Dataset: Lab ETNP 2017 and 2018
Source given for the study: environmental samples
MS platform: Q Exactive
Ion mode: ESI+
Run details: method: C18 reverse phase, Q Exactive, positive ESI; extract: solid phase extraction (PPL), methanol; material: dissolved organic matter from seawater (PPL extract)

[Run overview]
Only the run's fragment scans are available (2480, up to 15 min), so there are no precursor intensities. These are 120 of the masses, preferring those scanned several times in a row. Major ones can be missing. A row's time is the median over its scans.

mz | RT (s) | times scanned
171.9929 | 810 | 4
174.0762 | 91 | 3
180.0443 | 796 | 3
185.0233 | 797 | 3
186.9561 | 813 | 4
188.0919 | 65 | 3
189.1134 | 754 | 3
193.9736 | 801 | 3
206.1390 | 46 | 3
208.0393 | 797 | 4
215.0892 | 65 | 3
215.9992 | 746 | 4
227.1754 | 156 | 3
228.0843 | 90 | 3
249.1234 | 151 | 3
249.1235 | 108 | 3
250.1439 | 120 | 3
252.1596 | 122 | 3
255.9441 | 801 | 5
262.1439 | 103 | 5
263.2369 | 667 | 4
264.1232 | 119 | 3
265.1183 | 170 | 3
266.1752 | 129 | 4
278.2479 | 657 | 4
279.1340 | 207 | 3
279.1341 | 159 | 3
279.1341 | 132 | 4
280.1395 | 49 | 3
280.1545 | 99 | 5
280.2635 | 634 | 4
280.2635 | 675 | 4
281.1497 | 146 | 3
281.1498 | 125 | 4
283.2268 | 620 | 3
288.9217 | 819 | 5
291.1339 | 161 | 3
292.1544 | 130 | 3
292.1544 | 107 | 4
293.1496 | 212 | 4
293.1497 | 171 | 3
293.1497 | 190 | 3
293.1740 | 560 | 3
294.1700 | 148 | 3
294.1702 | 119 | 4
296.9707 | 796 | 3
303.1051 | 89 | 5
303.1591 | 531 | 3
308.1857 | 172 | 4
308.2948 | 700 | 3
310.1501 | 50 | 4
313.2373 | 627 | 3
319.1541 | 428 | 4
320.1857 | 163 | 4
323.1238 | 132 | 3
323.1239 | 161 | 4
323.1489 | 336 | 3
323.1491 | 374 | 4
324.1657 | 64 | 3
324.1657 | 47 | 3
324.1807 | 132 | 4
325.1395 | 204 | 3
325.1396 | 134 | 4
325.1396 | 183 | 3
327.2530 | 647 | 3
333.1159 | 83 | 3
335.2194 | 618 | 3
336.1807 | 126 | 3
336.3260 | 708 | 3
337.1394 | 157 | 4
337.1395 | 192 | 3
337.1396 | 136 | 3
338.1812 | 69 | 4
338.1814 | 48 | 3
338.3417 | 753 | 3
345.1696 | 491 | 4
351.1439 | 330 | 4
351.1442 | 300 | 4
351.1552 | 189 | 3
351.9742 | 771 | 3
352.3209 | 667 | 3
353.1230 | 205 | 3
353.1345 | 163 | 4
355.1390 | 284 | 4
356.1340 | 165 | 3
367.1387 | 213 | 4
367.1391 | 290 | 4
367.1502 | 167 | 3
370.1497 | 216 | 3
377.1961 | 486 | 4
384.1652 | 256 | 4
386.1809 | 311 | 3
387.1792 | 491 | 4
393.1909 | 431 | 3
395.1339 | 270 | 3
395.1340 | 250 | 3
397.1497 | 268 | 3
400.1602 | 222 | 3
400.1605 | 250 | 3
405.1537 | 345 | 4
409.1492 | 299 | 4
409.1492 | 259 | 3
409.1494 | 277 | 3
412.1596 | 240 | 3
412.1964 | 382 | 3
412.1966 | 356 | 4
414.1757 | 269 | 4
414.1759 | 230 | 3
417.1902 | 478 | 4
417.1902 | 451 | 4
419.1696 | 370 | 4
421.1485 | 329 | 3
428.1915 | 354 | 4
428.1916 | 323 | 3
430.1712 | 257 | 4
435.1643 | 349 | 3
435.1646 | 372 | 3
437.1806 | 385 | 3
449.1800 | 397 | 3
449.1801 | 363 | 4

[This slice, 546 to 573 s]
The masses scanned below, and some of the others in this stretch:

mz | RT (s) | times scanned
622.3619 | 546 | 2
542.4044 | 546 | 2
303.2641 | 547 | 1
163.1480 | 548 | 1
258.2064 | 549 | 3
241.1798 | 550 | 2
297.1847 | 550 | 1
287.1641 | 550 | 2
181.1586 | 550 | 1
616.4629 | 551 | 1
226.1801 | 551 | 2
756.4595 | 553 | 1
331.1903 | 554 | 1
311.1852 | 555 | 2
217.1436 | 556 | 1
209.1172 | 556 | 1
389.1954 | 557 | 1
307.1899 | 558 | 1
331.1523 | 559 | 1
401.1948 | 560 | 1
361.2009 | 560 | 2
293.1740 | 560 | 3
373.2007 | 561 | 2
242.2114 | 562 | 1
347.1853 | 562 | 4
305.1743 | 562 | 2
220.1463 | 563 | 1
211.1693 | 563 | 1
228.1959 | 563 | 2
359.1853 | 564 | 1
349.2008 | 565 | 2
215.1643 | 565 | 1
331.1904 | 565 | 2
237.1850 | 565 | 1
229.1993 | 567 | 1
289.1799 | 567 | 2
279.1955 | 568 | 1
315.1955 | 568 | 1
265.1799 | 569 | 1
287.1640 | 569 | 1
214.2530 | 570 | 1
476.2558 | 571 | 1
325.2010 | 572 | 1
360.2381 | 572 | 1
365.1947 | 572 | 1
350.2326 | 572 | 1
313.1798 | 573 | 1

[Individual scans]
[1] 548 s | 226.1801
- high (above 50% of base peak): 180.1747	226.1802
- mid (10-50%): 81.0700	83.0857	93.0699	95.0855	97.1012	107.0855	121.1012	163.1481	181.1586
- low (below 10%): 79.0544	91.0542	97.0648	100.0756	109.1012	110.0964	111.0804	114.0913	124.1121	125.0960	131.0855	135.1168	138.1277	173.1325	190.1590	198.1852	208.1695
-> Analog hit: Brassylic acid | O=C(O)CCCCCCCCCCCC(=O)O | [M+H-H2O]+ | delta -0.9840 | +HN -O. Ion formula C13H24NO2+. Probably O replaced by NH (such as acid to amide); the site is not known. The scaffold is a hypothesis.
Peaks: 226.1802: C13H24NO2+ precursor; 208.1695: C13H22NO+ (loss of H2O); 190.1590: C13H20N+ (loss of 2 H2O); 181.1586: C12H21O+ (loss of CH3NO); 180.1747: C12H22N+ (loss of CH2O2); 173.1325: C13H17+ (loss of 2 H2O + NH3); 163.1481: C12H19+ (loss of CH5NO2); 138.1277: C9H16N+ (loss of C4H8O2); 135.1168: C10H15+ (loss of C3H9NO2); 131.0855: C10H11+; 125.0960: C8H13O+ (loss of C5H11NO); 124.1121: C8H14N+ (loss of C5H10O2); 121.1012: C9H13+ (loss of C4H11NO2); 114.0913: C6H12NO+ (loss of C7H12O); 111.0804: C7H11O+ (loss of C6H13NO); 110.0964: C7H12N+ (loss of C6H12O2); 109.1012: C8H13+ (loss of C5H11NO2); 107.0855: C8H11+ (loss of C5H13NO2); 100.0756: C5H10NO+ (loss of C8H14O); 97.1012: C7H13+ (loss of C6H11NO2); 97.0648: C6H9O+ (loss of C7H15NO); 95.0855: C7H11+ (loss of C6H13NO2); 93.0699: C7H9+ (loss of C6H15NO2); 91.0542: C7H7+; 83.0857: C6H11+ (loss of C7H13NO2); 81.0700: C6H9+ (loss of C7H15NO2); 79.0544: C6H7+ (loss of C7H17NO2)

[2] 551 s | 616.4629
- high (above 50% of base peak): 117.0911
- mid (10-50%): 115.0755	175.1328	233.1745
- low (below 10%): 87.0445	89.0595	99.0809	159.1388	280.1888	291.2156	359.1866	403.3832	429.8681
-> [M+NH4]+ of C30H62O11: PPG (10), CC(O)COC(C)COC(C)COC(C)COC(C)COC(C)COC(C)COC(C)COC(C)COC(C)CO, or an isomer much like it. Confidence 0.93.
Peaks: 233.1745: C12H25O4+; 175.1328: C9H19O3+; 159.1388: C9H19O2+; 117.0911: C6H13O2+; 115.0755: C6H11O2+; 99.0809: C6H11O+; 89.0595: C4H9O2+; 87.0445: C4H7O2+
Ranked candidates for C30H62O11 [M+NH4]+: PPG (10), CC(O)COC(C)COC(C)COC(C)COC(C)COC(C)COC(C)COC(C)COC(C)COC(C)CO, p=0.47; CC(O)COC(C)COC(C)COC(C)COC(C)COCC(C)OCC(C)OCC(C)OCC(C)OCC(C)O, p=0.10; something else, p=0.43

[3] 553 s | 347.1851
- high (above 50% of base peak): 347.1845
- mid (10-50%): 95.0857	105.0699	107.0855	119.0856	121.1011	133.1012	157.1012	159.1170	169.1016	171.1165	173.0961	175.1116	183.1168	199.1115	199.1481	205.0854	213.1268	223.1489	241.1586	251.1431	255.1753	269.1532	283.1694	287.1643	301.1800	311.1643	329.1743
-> The ion is C20H27O5+. Confidence 0.99.
Peaks: 347.1845: C20H27O5+ precursor; 329.1743: C20H25O4+ (loss of H2O); 311.1643: C20H23O3+ (loss of 2 H2O); 301.1800: C19H25O3+ (loss of CH2O2); 287.1643: C18H23O3+ (loss of C2H4O2); 283.1694: C19H23O2+ (loss of CH2O2 + H2O); 269.1532: C18H21O2+ (loss of C2H6O3); 255.1753: C18H23O+ (loss of C2H4O4); 251.1431: C18H19O+; 241.1586: C17H21O+ (loss of C3H6O4); 223.1489: C17H19+ (loss of C3H8O5); 213.1268: C15H17O+ (loss of C5H10O4); 205.0854: C12H13O3+ (loss of C8H14O2); 199.1481: C15H19+ (loss of C5H8O5); 199.1115: C14H15O+ (loss of C6H12O4); 183.1168: C14H15+ (loss of C6H12O5); 175.1116: C12H15O+ (loss of C8H12O4); 173.0961: C12H13O+ (loss of C8H14O4); 171.1165: C13H15+ (loss of C7H12O5); 169.1016: C13H13+ (loss of C7H14O5); 159.1170: C12H15+ (loss of C8H12O5); 157.1012: C12H13+ (loss of C8H14O5); 133.1012: C10H13+; 121.1011: C9H13+; 119.0856: C9H11+; 107.0855: C8H11+; 105.0699: C8H9+; 95.0857: C7H11+

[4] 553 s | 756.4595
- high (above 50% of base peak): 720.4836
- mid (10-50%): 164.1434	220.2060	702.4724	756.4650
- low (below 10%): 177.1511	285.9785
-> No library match. No formula scored well. Losses from the precursor: HCl to 720.4836. By mass alone: 164.1434 C11H18N+.

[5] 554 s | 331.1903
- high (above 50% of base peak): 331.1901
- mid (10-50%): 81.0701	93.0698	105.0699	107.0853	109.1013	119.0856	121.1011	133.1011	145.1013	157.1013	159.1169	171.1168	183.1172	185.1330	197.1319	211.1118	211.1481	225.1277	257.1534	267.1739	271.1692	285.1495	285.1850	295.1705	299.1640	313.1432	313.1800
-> The ion is C20H27O4+. Confidence 1.00.
Peaks: 331.1901: C20H27O4+ precursor; 313.1800: C20H25O3+ (loss of H2O); 299.1640: C19H23O3+ (loss of CH4O); 285.1850: C19H25O2+ (loss of CH2O2); 285.1495: C18H21O3+ (loss of C2H6O); 271.1692: C18H23O2+ (loss of C2H4O2); 267.1739: C19H23O+ (loss of CH2O2 + H2O); 257.1534: C17H21O2+ (loss of C3H6O2); 225.1277: C16H17O+ (loss of C4H10O3); 211.1481: C16H19+ (loss of C4H8O4); 211.1118: C15H15O+ (loss of C5H12O3); 197.1319: C15H17+ (loss of C5H10O4); 185.1330: C14H17+ (loss of C6H10O4); 183.1172: C14H15+ (loss of C6H12O4); 171.1168: C13H15+ (loss of C7H12O4); 159.1169: C12H15+ (loss of C8H12O4); 157.1013: C12H13+ (loss of C8H14O4); 145.1013: C11H13+ (loss of C9H14O4); 133.1011: C10H13+ (loss of C10H14O4); 121.1011: C9H13+; 119.0856: C9H11+; 109.1013: C8H13+; 107.0853: C8H11+; 105.0699: C8H9+; 93.0698: C7H9+; 81.0701: C6H9+

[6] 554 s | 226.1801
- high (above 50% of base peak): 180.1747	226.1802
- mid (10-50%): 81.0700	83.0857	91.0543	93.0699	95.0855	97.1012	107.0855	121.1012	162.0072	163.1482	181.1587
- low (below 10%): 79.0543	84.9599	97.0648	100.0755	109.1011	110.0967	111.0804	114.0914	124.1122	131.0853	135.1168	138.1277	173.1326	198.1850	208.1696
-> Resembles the [M+H-H2O]+ spectrum of Brassylic acid (O=C(O)CCCCCCCCCCCC(=O)O, m/z 227.1642); the precursor differs by +HN -O. That gives C13H24NO2+. Most simply O replaced by NH (such as acid to amide), position undetermined. The formula is firmer than the structure.
Peaks: 226.1802: C13H24NO2+ precursor; 208.1696: C13H22NO+ (loss of H2O); 181.1587: C12H21O+ (loss of CH3NO); 180.1747: C12H22N+ (loss of CH2O2); 173.1326: C13H17+ (loss of 2 H2O + NH3); 163.1482: C12H19+ (loss of CH5NO2); 138.1277: C9H16N+ (loss of C4H8O2); 135.1168: C10H15+ (loss of C3H9NO2); 131.0853: C10H11+; 124.1122: C8H14N+ (loss of C5H10O2); 121.1012: C9H13+ (loss of C4H11NO2); 114.0914: C6H12NO+ (loss of C7H12O); 111.0804: C7H11O+ (loss of C6H13NO); 110.0967: C7H12N+ (loss of C6H12O2); 109.1011: C8H13+ (loss of C5H11NO2); 107.0855: C8H11+ (loss of C5H13NO2); 100.0755: C5H10NO+ (loss of C8H14O); 97.1012: C7H13+ (loss of C6H11NO2); 97.0648: C6H9O+ (loss of C7H15NO); 95.0855: C7H11+ (loss of C6H13NO2); 93.0699: C7H9+ (loss of C6H15NO2); 91.0543: C7H7+; 83.0857: C6H11+ (loss of C7H13NO2); 81.0700: C6H9+ (loss of C7H15NO2); 79.0543: C6H7+ (loss of C7H17NO2)

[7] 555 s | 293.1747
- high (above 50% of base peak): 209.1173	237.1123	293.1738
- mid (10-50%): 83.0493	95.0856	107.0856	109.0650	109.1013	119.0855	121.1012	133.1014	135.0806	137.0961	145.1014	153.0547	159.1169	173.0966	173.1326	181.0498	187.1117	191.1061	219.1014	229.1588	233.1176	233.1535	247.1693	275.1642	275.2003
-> The ion is C17H25O4+. Confidence 1.00.
Peaks: 293.1738: C17H25O4+ precursor; 275.1642: C17H23O3+ (loss of H2O); 247.1693: C16H23O2+ (loss of CH2O2); 237.1123: C13H17O4+ (loss of C4H8); 233.1535: C15H21O2+ (loss of C2H4O2); 233.1176: C14H17O3+ (loss of C3H8O); 229.1588: C16H21O+ (loss of CH2O2 + H2O); 219.1014: C13H15O3+ (loss of C4H10O); 209.1173: C12H17O3+ (loss of C5H8O); 191.1061: C12H15O2+ (loss of C5H10O2); 187.1117: C13H15O+ (loss of C4H10O3); 181.0498: C9H9O4+ (loss of C8H16); 173.1326: C13H17+ (loss of C4H8O4); 173.0966: C12H13O+ (loss of C5H12O3); 159.1169: C12H15+ (loss of C5H10O4); 153.0547: C8H9O3+ (loss of C9H16O); 145.1014: C11H13+ (loss of C6H12O4); 137.0961: C9H13O+ (loss of C8H12O3); 135.0806: C9H11O+ (loss of C8H14O3); 133.1014: C10H13+ (loss of C7H12O4); 121.1012: C9H13+ (loss of C8H12O4); 119.0855: C9H11+ (loss of C8H14O4); 109.1013: C8H13+ (loss of C9H12O4); 109.0650: C7H9O+ (loss of C10H16O3); 107.0856: C8H11+ (loss of C9H14O4); 95.0856: C7H11+ (loss of C10H14O4); 83.0493: C5H7O+

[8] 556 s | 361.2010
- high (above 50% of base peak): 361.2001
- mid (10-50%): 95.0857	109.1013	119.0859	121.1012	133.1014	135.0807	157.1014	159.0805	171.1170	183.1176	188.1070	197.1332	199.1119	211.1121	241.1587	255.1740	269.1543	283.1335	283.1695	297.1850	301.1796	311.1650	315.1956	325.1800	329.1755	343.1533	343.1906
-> The ion is C21H29O5+. Confidence 1.00.
Peaks: 361.2001: C21H29O5+ precursor; 343.1906: C21H27O4+ (loss of H2O); 329.1755: C20H25O4+ (loss of CH4O); 325.1800: C21H25O3+ (loss of 2 H2O); 315.1956: C20H27O3+ (loss of CH2O2); 311.1650: C20H23O3+; 301.1796: C19H25O3+ (loss of C2H4O2); 297.1850: C20H25O2+ (loss of CH2O2 + H2O); 283.1695: C19H23O2+ (loss of C2H6O3); 283.1335: C18H19O3+; 269.1543: C18H21O2+ (loss of C3H8O3); 255.1740: C18H23O+ (loss of C3H6O4); 241.1587: C17H21O+ (loss of C4H8O4); 211.1121: C15H15O+ (loss of C6H14O4); 199.1119: C14H15O+ (loss of C7H14O4); 197.1332: C15H17+ (loss of C6H12O5); 183.1176: C14H15+ (loss of C7H14O5); 171.1170: C13H15+ (loss of C8H14O5); 159.0805: C11H11O+; 157.1014: C12H13+; 135.0807: C9H11O+; 133.1014: C10H13+; 121.1012: C9H13+; 119.0859: C9H11+; 109.1013: C8H13+; 95.0857: C7H11+

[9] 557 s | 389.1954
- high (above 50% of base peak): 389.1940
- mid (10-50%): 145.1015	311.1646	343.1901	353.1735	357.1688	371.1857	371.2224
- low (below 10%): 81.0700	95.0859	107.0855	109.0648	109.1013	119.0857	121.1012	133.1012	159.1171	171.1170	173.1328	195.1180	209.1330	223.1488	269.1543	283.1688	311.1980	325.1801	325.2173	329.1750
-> The ion is C22H29O6+. Confidence 1.00.
Peaks: 389.1940: C22H29O6+ precursor; 371.1857: C22H27O5+ (loss of H2O); 357.1688: C21H25O5+ (loss of CH4O); 343.1901: C21H27O4+ (loss of CH2O2); 329.1750: C20H25O4+ (loss of C2H4O2); 325.1801: C21H25O3+ (loss of CH2O2 + H2O); 311.1646: C20H23O3+ (loss of C2H6O3); 283.1688: C19H23O2+ (loss of C3H6O4); 269.1543: C18H21O2+ (loss of C4H8O4); 223.1488: C17H19+ (loss of C5H10O6); 209.1330: C16H17+ (loss of C6H12O6); 173.1328: C13H17+; 171.1170: C13H15+; 159.1171: C12H15+; 145.1015: C11H13+; 133.1012: C10H13+; 121.1012: C9H13+; 119.0857: C9H11+; 109.1013: C8H13+; 109.0648: C7H9O+; 107.0855: C8H11+; 95.0859: C7H11+; 81.0700: C6H9+

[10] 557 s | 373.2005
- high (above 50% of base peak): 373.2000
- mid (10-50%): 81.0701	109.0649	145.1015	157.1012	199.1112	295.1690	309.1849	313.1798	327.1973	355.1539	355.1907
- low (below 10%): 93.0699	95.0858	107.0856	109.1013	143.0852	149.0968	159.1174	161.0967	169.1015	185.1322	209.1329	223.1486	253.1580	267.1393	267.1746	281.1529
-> The ion is C22H29O5+. Confidence 0.99.
Peaks: 373.2000: C22H29O5+ precursor; 355.1907: C22H27O4+ (loss of H2O); 313.1798: C20H25O3+ (loss of C2H4O2); 309.1849: C21H25O2+ (loss of CH2O2 + H2O); 295.1690: C20H23O2+ (loss of C2H6O3); 281.1529: C19H21O2+ (loss of C3H8O3); 267.1746: C19H23O+ (loss of C3H6O4); 253.1580: C18H21O+ (loss of C4H8O4); 223.1486: C17H19+ (loss of C5H10O5); 209.1329: C16H17+ (loss of C6H12O5); 199.1112: C14H15O+ (loss of C8H14O4); 185.1322: C14H17+ (loss of C8H12O5); 169.1015: C13H13+; 161.0967: C11H13O+; 159.1174: C12H15+; 157.1012: C12H13+; 149.0968: C10H13O+; 145.1015: C11H13+; 143.0852: C11H11+; 109.1013: C8H13+; 109.0649: C7H9O+; 107.0856: C8H11+; 95.0858: C7H11+; 93.0699: C7H9+; 81.0701: C6H9+

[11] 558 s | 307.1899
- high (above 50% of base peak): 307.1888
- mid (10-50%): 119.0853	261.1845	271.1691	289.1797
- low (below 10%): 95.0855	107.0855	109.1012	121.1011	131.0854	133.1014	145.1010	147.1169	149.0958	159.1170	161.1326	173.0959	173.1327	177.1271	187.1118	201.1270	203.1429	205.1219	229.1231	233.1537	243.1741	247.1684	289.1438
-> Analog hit: parthenolide | C=C1C(=O)OC2C1CCC(C)=CCCC1(C)OC21 | [M+H]+ | delta +58.0419 | +C3H6O. Formula C18H26O4, [M+H]+. The link is tentative.
Peaks: 307.1888: C18H27O4+ precursor; 289.1797: C18H25O3+ (loss of H2O); 271.1691: C18H23O2+ (loss of 2 H2O); 261.1845: C17H25O2+ (loss of CH2O2); 243.1741: C17H23O+ (loss of CH2O2 + H2O); 233.1537: C15H21O2+ (loss of C3H6O2); 229.1231: C15H17O2+; 205.1219: C13H17O2+ (loss of C5H10O2); 203.1429: C14H19O+ (loss of C4H8O3); 201.1270: C14H17O+ (loss of C4H10O3); 187.1118: C13H15O+ (loss of C5H12O3); 177.1271: C12H17O+ (loss of C6H10O3); 173.0959: C12H13O+ (loss of C6H14O3); 161.1326: C12H17+ (loss of C6H10O4); 159.1170: C12H15+ (loss of C6H12O4); 149.0958: C10H13O+ (loss of C8H14O3); 147.1169: C11H15+ (loss of C7H12O4); 145.1010: C11H13+ (loss of C7H14O4); 133.1014: C10H13+ (loss of C8H14O4); 131.0854: C10H11+ (loss of C8H16O4); 121.1011: C9H13+ (loss of C9H14O4); 119.0853: C9H11+ (loss of C9H16O4); 109.1012: C8H13+ (loss of C10H14O4); 107.0855: C8H11+; 95.0855: C7H11+

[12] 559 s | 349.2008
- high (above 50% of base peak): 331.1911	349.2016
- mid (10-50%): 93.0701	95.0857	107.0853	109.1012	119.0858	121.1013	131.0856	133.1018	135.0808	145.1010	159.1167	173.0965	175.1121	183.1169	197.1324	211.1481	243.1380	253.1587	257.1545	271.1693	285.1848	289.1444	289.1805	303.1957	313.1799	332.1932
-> The ion is C20H29O5+. Confidence 1.00.
Peaks: 349.2016: C20H29O5+ precursor; 331.1911: C20H27O4+ (loss of H2O); 313.1799: C20H25O3+ (loss of 2 H2O); 303.1957: C19H27O3+ (loss of CH2O2); 289.1805: C18H25O3+ (loss of C2H4O2); 289.1444: C17H21O4+ (loss of C3H8O); 285.1848: C19H25O2+ (loss of CH2O2 + H2O); 271.1693: C18H23O2+ (loss of C2H6O3); 257.1545: C17H21O2+ (loss of C3H8O3); 253.1587: C18H21O+; 243.1380: C16H19O2+ (loss of C4H10O3); 211.1481: C16H19+ (loss of C4H10O5); 197.1324: C15H17+ (loss of C5H12O5); 183.1169: C14H15+ (loss of C6H14O5); 175.1121: C12H15O+ (loss of C8H14O4); 173.0965: C12H13O+ (loss of C8H16O4); 159.1167: C12H15+ (loss of C8H14O5); 145.1010: C11H13+; 135.0808: C9H11O+; 133.1018: C10H13+; 131.0856: C10H11+; 121.1013: C9H13+; 119.0858: C9H11+; 109.1012: C8H13+; 107.0853: C8H11+; 95.0857: C7H11+; 93.0701: C7H9+

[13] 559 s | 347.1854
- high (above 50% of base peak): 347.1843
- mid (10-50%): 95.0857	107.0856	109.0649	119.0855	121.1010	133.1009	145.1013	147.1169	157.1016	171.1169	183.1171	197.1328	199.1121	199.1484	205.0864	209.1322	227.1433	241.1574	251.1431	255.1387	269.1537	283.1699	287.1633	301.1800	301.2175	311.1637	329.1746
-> The ion is C20H27O5+. Confidence 1.00.
Peaks: 347.1843: C20H27O5+ precursor; 329.1746: C20H25O4+ (loss of H2O); 311.1637: C20H23O3+ (loss of 2 H2O); 301.1800: C19H25O3+ (loss of CH2O2); 283.1699: C19H23O2+ (loss of CH2O2 + H2O); 269.1537: C18H21O2+ (loss of C2H6O3); 255.1387: C17H19O2+ (loss of C3H8O3); 251.1431: C18H19O+; 227.1433: C16H19O+ (loss of C4H8O4); 209.1322: C16H17+ (loss of C4H10O5); 205.0864: C12H13O3+ (loss of C8H14O2); 199.1484: C15H19+ (loss of C5H8O5); 199.1121: C14H15O+ (loss of C6H12O4); 197.1328: C15H17+ (loss of C5H10O5); 183.1171: C14H15+ (loss of C6H12O5); 171.1169: C13H15+ (loss of C7H12O5); 157.1016: C12H13+ (loss of C8H14O5); 147.1169: C11H15+; 145.1013: C11H13+; 133.1009: C10H13+; 121.1010: C9H13+; 119.0855: C9H11+; 109.0649: C7H9O+; 107.0856: C8H11+; 95.0857: C7H11+

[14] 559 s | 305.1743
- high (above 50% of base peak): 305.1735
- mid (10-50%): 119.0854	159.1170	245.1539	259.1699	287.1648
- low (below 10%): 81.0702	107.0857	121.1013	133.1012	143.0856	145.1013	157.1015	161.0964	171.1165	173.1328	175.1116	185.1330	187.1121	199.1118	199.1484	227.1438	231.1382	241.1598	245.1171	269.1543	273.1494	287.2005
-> The ion is C18H25O4+. Confidence 1.00.
Peaks: 305.1735: C18H25O4+ precursor; 287.1648: C18H23O3+ (loss of H2O); 273.1494: C17H21O3+ (loss of CH4O); 269.1543: C18H21O2+ (loss of 2 H2O); 259.1699: C17H23O2+ (loss of CH2O2); 245.1539: C16H21O2+ (loss of C2H4O2); 245.1171: C15H17O3+ (loss of C3H8O); 241.1598: C17H21O+ (loss of CH2O2 + H2O); 231.1382: C15H19O2+ (loss of C3H6O2); 227.1438: C16H19O+ (loss of C2H6O3); 199.1484: C15H19+ (loss of C3H6O4); 199.1118: C14H15O+ (loss of C4H10O3); 187.1121: C13H15O+ (loss of C5H10O3); 185.1330: C14H17+ (loss of C4H8O4); 175.1116: C12H15O+ (loss of C6H10O3); 173.1328: C13H17+ (loss of C5H8O4); 171.1165: C13H15+ (loss of C5H10O4); 161.0964: C11H13O+ (loss of C7H12O3); 159.1170: C12H15+ (loss of C6H10O4); 157.1015: C12H13+ (loss of C6H12O4); 145.1013: C11H13+ (loss of C7H12O4); 143.0856: C11H11+ (loss of C7H14O4); 133.1012: C10H13+ (loss of C8H12O4); 121.1013: C9H13+ (loss of C9H12O4); 119.0854: C9H11+ (loss of C9H14O4); 107.0857: C8H11+ (loss of C10H14O4); 81.0702: C6H9+

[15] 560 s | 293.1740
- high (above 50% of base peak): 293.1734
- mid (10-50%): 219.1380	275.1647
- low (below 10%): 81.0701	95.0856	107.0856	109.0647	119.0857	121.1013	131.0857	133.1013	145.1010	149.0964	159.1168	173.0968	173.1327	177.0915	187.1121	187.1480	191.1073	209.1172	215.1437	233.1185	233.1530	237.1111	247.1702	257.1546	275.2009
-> Tentative composition C17H25O4+. Confidence 0.88.
Peaks: 293.1734: C17H25O4+ precursor; 275.1647: C17H23O3+ (loss of H2O); 257.1546: C17H21O2+ (loss of 2 H2O); 247.1702: C16H23O2+ (loss of CH2O2); 233.1530: C15H21O2+ (loss of C2H4O2); 219.1380: C14H19O2+ (loss of C3H6O2); 215.1437: C15H19O+ (loss of C2H6O3); 209.1172: C12H17O3+ (loss of C5H8O); 191.1073: C12H15O2+ (loss of C5H10O2); 187.1480: C14H19+ (loss of C3H6O4); 187.1121: C13H15O+ (loss of C4H10O3); 177.0915: C11H13O2+ (loss of C6H12O2); 173.1327: C13H17+ (loss of C4H8O4); 173.0968: C12H13O+ (loss of C5H12O3); 159.1168: C12H15+ (loss of C5H10O4); 149.0964: C10H13O+ (loss of C7H12O3); 145.1010: C11H13+ (loss of C6H12O4); 133.1013: C10H13+ (loss of C7H12O4); 131.0857: C10H11+ (loss of C7H14O4); 121.1013: C9H13+ (loss of C8H12O4); 119.0857: C9H11+ (loss of C8H14O4); 109.0647: C7H9O+ (loss of C10H16O3); 107.0856: C8H11+ (loss of C9H14O4); 95.0856: C7H11+ (loss of C10H14O4); 81.0701: C6H9+

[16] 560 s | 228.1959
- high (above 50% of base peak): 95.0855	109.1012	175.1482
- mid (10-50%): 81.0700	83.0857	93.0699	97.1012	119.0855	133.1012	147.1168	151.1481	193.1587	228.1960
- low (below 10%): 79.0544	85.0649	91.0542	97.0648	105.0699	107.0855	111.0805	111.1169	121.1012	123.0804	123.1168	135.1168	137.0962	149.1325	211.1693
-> The ion is C13H26NO2+. Confidence 1.00.
Peaks: 228.1960: C13H26NO2+ precursor; 211.1693: C13H23O2+ (loss of NH3); 193.1587: C13H21O+ (loss of H2O + NH3); 175.1482: C13H19+ (loss of 2 H2O + NH3); 151.1481: C11H19+ (loss of C2H7NO2); 149.1325: C11H17+; 147.1168: C11H15+; 135.1168: C10H15+; 133.1012: C10H13+; 123.1168: C9H15+ (loss of C4H11NO2); 123.0804: C8H11O+; 121.1012: C9H13+; 119.0855: C9H11+; 111.1169: C8H15+ (loss of C5H11NO2); 111.0805: C7H11O+ (loss of C6H15NO); 109.1012: C8H13+ (loss of C5H13NO2); 107.0855: C8H11+; 105.0699: C8H9+; 97.1012: C7H13+ (loss of C6H13NO2); 97.0648: C6H9O+ (loss of C7H17NO); 95.0855: C7H11+ (loss of C6H15NO2); 93.0699: C7H9+; 91.0542: C7H7+; 85.0649: C5H9O+ (loss of C8H17NO); 83.0857: C6H11+ (loss of C7H15NO2); 81.0700: C6H9+ (loss of C7H17NO2); 79.0544: C6H7+

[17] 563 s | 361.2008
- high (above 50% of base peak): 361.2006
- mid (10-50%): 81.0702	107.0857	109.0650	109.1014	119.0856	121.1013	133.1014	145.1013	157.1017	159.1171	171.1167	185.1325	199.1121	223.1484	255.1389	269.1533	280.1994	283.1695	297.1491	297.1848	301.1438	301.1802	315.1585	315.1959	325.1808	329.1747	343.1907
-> The ion is C21H29O5+. Confidence 1.00.
Peaks: 361.2006: C21H29O5+ precursor; 343.1907: C21H27O4+ (loss of H2O); 329.1747: C20H25O4+ (loss of CH4O); 325.1808: C21H25O3+ (loss of 2 H2O); 315.1959: C20H27O3+ (loss of CH2O2); 315.1585: C19H23O4+ (loss of C2H6O); 301.1802: C19H25O3+ (loss of C2H4O2); 301.1438: C18H21O4+ (loss of C3H8O); 297.1848: C20H25O2+ (loss of CH2O2 + H2O); 297.1491: C19H21O3+; 283.1695: C19H23O2+ (loss of C2H6O3); 269.1533: C18H21O2+ (loss of C3H8O3); 255.1389: C17H19O2+ (loss of C4H10O3); 223.1484: C17H19+ (loss of C4H10O5); 199.1121: C14H15O+ (loss of C7H14O4); 185.1325: C14H17+ (loss of C7H12O5); 171.1167: C13H15+ (loss of C8H14O5); 159.1171: C12H15+; 157.1017: C12H13+; 145.1013: C11H13+; 133.1014: C10H13+; 121.1013: C9H13+; 119.0856: C9H11+; 109.1014: C8H13+; 109.0650: C7H9O+; 107.0857: C8H11+; 81.0702: C6H9+

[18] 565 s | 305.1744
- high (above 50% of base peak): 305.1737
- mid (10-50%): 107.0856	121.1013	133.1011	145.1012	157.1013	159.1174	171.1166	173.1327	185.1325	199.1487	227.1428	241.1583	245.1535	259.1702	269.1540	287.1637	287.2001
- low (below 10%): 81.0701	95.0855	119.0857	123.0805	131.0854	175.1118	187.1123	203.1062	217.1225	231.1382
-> The ion is C18H25O4+. Confidence 1.00.
Peaks: 305.1737: C18H25O4+ precursor; 287.1637: C18H23O3+ (loss of H2O); 269.1540: C18H21O2+ (loss of 2 H2O); 259.1702: C17H23O2+ (loss of CH2O2); 245.1535: C16H21O2+ (loss of C2H4O2); 241.1583: C17H21O+ (loss of CH2O2 + H2O); 231.1382: C15H19O2+ (loss of C3H6O2); 227.1428: C16H19O+ (loss of C2H6O3); 217.1225: C14H17O2+ (loss of C4H8O2); 203.1062: C13H15O2+ (loss of C5H10O2); 199.1487: C15H19+ (loss of C3H6O4); 187.1123: C13H15O+ (loss of C5H10O3); 185.1325: C14H17+ (loss of C4H8O4); 175.1118: C12H15O+ (loss of C6H10O3); 173.1327: C13H17+ (loss of C5H8O4); 171.1166: C13H15+ (loss of C5H10O4); 159.1174: C12H15+ (loss of C6H10O4); 157.1013: C12H13+ (loss of C6H12O4); 145.1012: C11H13+ (loss of C7H12O4); 133.1011: C10H13+ (loss of C8H12O4); 131.0854: C10H11+ (loss of C8H14O4); 123.0805: C8H11O+ (loss of C10H14O3); 121.1013: C9H13+ (loss of C9H12O4); 119.0857: C9H11+ (loss of C9H14O4); 107.0856: C8H11+ (loss of C10H14O4); 95.0855: C7H11+; 81.0701: C6H9+

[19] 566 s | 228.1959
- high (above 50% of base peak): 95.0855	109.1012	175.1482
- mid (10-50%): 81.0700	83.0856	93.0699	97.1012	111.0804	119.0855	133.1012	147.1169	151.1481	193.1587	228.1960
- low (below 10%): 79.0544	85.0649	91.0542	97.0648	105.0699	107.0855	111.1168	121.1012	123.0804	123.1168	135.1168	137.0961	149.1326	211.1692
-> The ion is C13H26NO2+. Confidence 1.00.
Peaks: 228.1960: C13H26NO2+ precursor; 211.1692: C13H23O2+ (loss of NH3); 193.1587: C13H21O+ (loss of H2O + NH3); 175.1482: C13H19+ (loss of 2 H2O + NH3); 151.1481: C11H19+ (loss of C2H7NO2); 149.1326: C11H17+; 147.1169: C11H15+; 135.1168: C10H15+; 133.1012: C10H13+; 123.1168: C9H15+ (loss of C4H11NO2); 123.0804: C8H11O+; 121.1012: C9H13+; 119.0855: C9H11+; 111.1168: C8H15+ (loss of C5H11NO2); 111.0804: C7H11O+ (loss of C6H15NO); 109.1012: C8H13+ (loss of C5H13NO2); 107.0855: C8H11+; 105.0699: C8H9+; 97.1012: C7H13+ (loss of C6H13NO2); 97.0648: C6H9O+ (loss of C7H17NO); 95.0855: C7H11+ (loss of C6H15NO2); 93.0699: C7H9+; 91.0542: C7H7+; 85.0649: C5H9O+ (loss of C8H17NO); 83.0856: C6H11+ (loss of C7H15NO2); 81.0700: C6H9+ (loss of C7H17NO2); 79.0544: C6H7+

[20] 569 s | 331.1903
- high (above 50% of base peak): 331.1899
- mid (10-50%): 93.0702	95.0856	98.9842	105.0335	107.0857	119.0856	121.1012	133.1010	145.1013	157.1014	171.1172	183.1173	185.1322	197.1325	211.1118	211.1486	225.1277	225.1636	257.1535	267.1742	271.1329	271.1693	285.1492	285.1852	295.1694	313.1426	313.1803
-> The ion is C20H27O4+. Confidence 1.00.
Peaks: 331.1899: C20H27O4+ precursor; 313.1803: C20H25O3+ (loss of H2O); 295.1694: C20H23O2+ (loss of 2 H2O); 285.1852: C19H25O2+ (loss of CH2O2); 285.1492: C18H21O3+ (loss of C2H6O); 271.1693: C18H23O2+ (loss of C2H4O2); 271.1329: C17H19O3+ (loss of C3H8O); 267.1742: C19H23O+ (loss of CH2O2 + H2O); 257.1535: C17H21O2+ (loss of C3H6O2); 225.1636: C17H21+ (loss of C3H6O4); 225.1277: C16H17O+ (loss of C4H10O3); 211.1486: C16H19+ (loss of C4H8O4); 211.1118: C15H15O+ (loss of C5H12O3); 197.1325: C15H17+ (loss of C5H10O4); 185.1322: C14H17+ (loss of C6H10O4); 183.1173: C14H15+ (loss of C6H12O4); 171.1172: C13H15+ (loss of C7H12O4); 157.1014: C12H13+ (loss of C8H14O4); 145.1013: C11H13+ (loss of C9H14O4); 133.1010: C10H13+ (loss of C10H14O4); 121.1012: C9H13+; 119.0856: C9H11+; 107.0857: C8H11+; 105.0335: C7H5O+; 95.0856: C7H11+; 93.0702: C7H9+

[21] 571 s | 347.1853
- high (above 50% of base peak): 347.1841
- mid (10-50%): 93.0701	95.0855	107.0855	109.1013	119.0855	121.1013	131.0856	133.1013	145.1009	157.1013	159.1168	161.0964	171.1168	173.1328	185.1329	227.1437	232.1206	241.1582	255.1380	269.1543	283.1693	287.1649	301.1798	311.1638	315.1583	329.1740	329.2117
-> The ion is C20H27O5+. Confidence 0.99.
Peaks: 347.1841: C20H27O5+ precursor; 329.1740: C20H25O4+ (loss of H2O); 315.1583: C19H23O4+ (loss of CH4O); 311.1638: C20H23O3+ (loss of 2 H2O); 301.1798: C19H25O3+ (loss of CH2O2); 287.1649: C18H23O3+ (loss of C2H4O2); 283.1693: C19H23O2+ (loss of CH2O2 + H2O); 269.1543: C18H21O2+ (loss of C2H6O3); 255.1380: C17H19O2+ (loss of C3H8O3); 241.1582: C17H21O+ (loss of C3H6O4); 227.1437: C16H19O+ (loss of C4H8O4); 185.1329: C14H17+ (loss of C6H10O5); 173.1328: C13H17+ (loss of C7H10O5); 171.1168: C13H15+ (loss of C7H12O5); 161.0964: C11H13O+ (loss of C9H14O4); 159.1168: C12H15+ (loss of C8H12O5); 157.1013: C12H13+ (loss of C8H14O5); 145.1009: C11H13+; 133.1013: C10H13+; 131.0856: C10H11+; 121.1013: C9H13+; 119.0855: C9H11+; 109.1013: C8H13+; 107.0855: C8H11+; 95.0855: C7H11+; 93.0701: C7H9+

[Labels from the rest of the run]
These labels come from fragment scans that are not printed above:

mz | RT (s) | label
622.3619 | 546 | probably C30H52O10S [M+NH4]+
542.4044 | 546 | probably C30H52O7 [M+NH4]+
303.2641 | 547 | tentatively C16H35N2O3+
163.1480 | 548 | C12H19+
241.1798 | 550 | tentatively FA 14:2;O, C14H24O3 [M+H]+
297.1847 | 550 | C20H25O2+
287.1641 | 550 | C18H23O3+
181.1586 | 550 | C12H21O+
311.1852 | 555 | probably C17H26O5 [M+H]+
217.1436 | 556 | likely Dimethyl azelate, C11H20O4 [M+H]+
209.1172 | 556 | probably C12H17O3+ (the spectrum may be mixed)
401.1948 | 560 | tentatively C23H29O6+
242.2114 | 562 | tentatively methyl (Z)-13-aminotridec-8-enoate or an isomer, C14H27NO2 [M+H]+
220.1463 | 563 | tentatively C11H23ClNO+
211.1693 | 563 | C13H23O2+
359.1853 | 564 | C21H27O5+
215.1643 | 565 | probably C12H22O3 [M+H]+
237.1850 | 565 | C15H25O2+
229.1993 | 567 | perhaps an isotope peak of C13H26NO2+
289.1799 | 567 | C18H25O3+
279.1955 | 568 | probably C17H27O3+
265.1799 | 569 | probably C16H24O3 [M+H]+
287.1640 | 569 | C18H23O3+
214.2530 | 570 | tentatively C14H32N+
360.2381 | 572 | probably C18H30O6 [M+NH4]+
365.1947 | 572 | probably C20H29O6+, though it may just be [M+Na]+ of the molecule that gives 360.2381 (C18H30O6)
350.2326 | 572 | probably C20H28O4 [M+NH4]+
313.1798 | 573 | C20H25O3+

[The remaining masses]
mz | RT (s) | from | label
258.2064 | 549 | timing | probably [M+NH4]+ of the molecule that gives 241.1798 (tentatively FA 14:2;O)
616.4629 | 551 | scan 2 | PPG (10) or an isomer, C30H62O11 [M+NH4]+, usually a lab contaminant
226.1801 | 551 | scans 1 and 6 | C13H24NO2+
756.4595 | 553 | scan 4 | unknown
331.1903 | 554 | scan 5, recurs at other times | C20H27O4+ (perhaps background, or a peak's tail)
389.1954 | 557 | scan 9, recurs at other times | C22H29O6+ (perhaps background, or a peak's tail)
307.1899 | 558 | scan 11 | probably C18H26O4 [M+H]+
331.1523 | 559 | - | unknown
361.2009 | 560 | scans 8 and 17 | C21H29O5+
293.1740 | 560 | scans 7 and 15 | C17H25O4+
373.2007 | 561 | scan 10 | C22H29O5+
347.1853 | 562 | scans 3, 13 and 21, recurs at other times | C20H27O5+ (perhaps background, or a peak's tail)
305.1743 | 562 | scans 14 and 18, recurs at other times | C18H25O4+ (perhaps background, or a peak's tail)
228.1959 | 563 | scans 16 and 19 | C13H26NO2+
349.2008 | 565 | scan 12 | C20H29O5+
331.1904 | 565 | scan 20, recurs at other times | C20H27O4+ (perhaps background, or a peak's tail)
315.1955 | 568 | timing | probably [M+H-H2O]+ of the molecule that gives 350.2326 (C20H28O4)
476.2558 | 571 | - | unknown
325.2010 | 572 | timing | probably [M+H-H2O]+ of the molecule that gives 360.2381 (C18H30O6)

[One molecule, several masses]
- At 550 s, 2 masses probably come from one molecule, tentatively FA 14:2;O (C14H24O3): 241.1798 [M+H]+ and 258.2064 [M+NH4]+.
- At 572 s, 2 masses probably come from one molecule, C18H30O6: 360.2381 [M+NH4]+ and 325.2010 [M+H-H2O]+.
- At 572 s, 2 masses probably come from one molecule, C20H28O4: 350.2326 [M+NH4]+ and 315.1955 [M+H-H2O]+.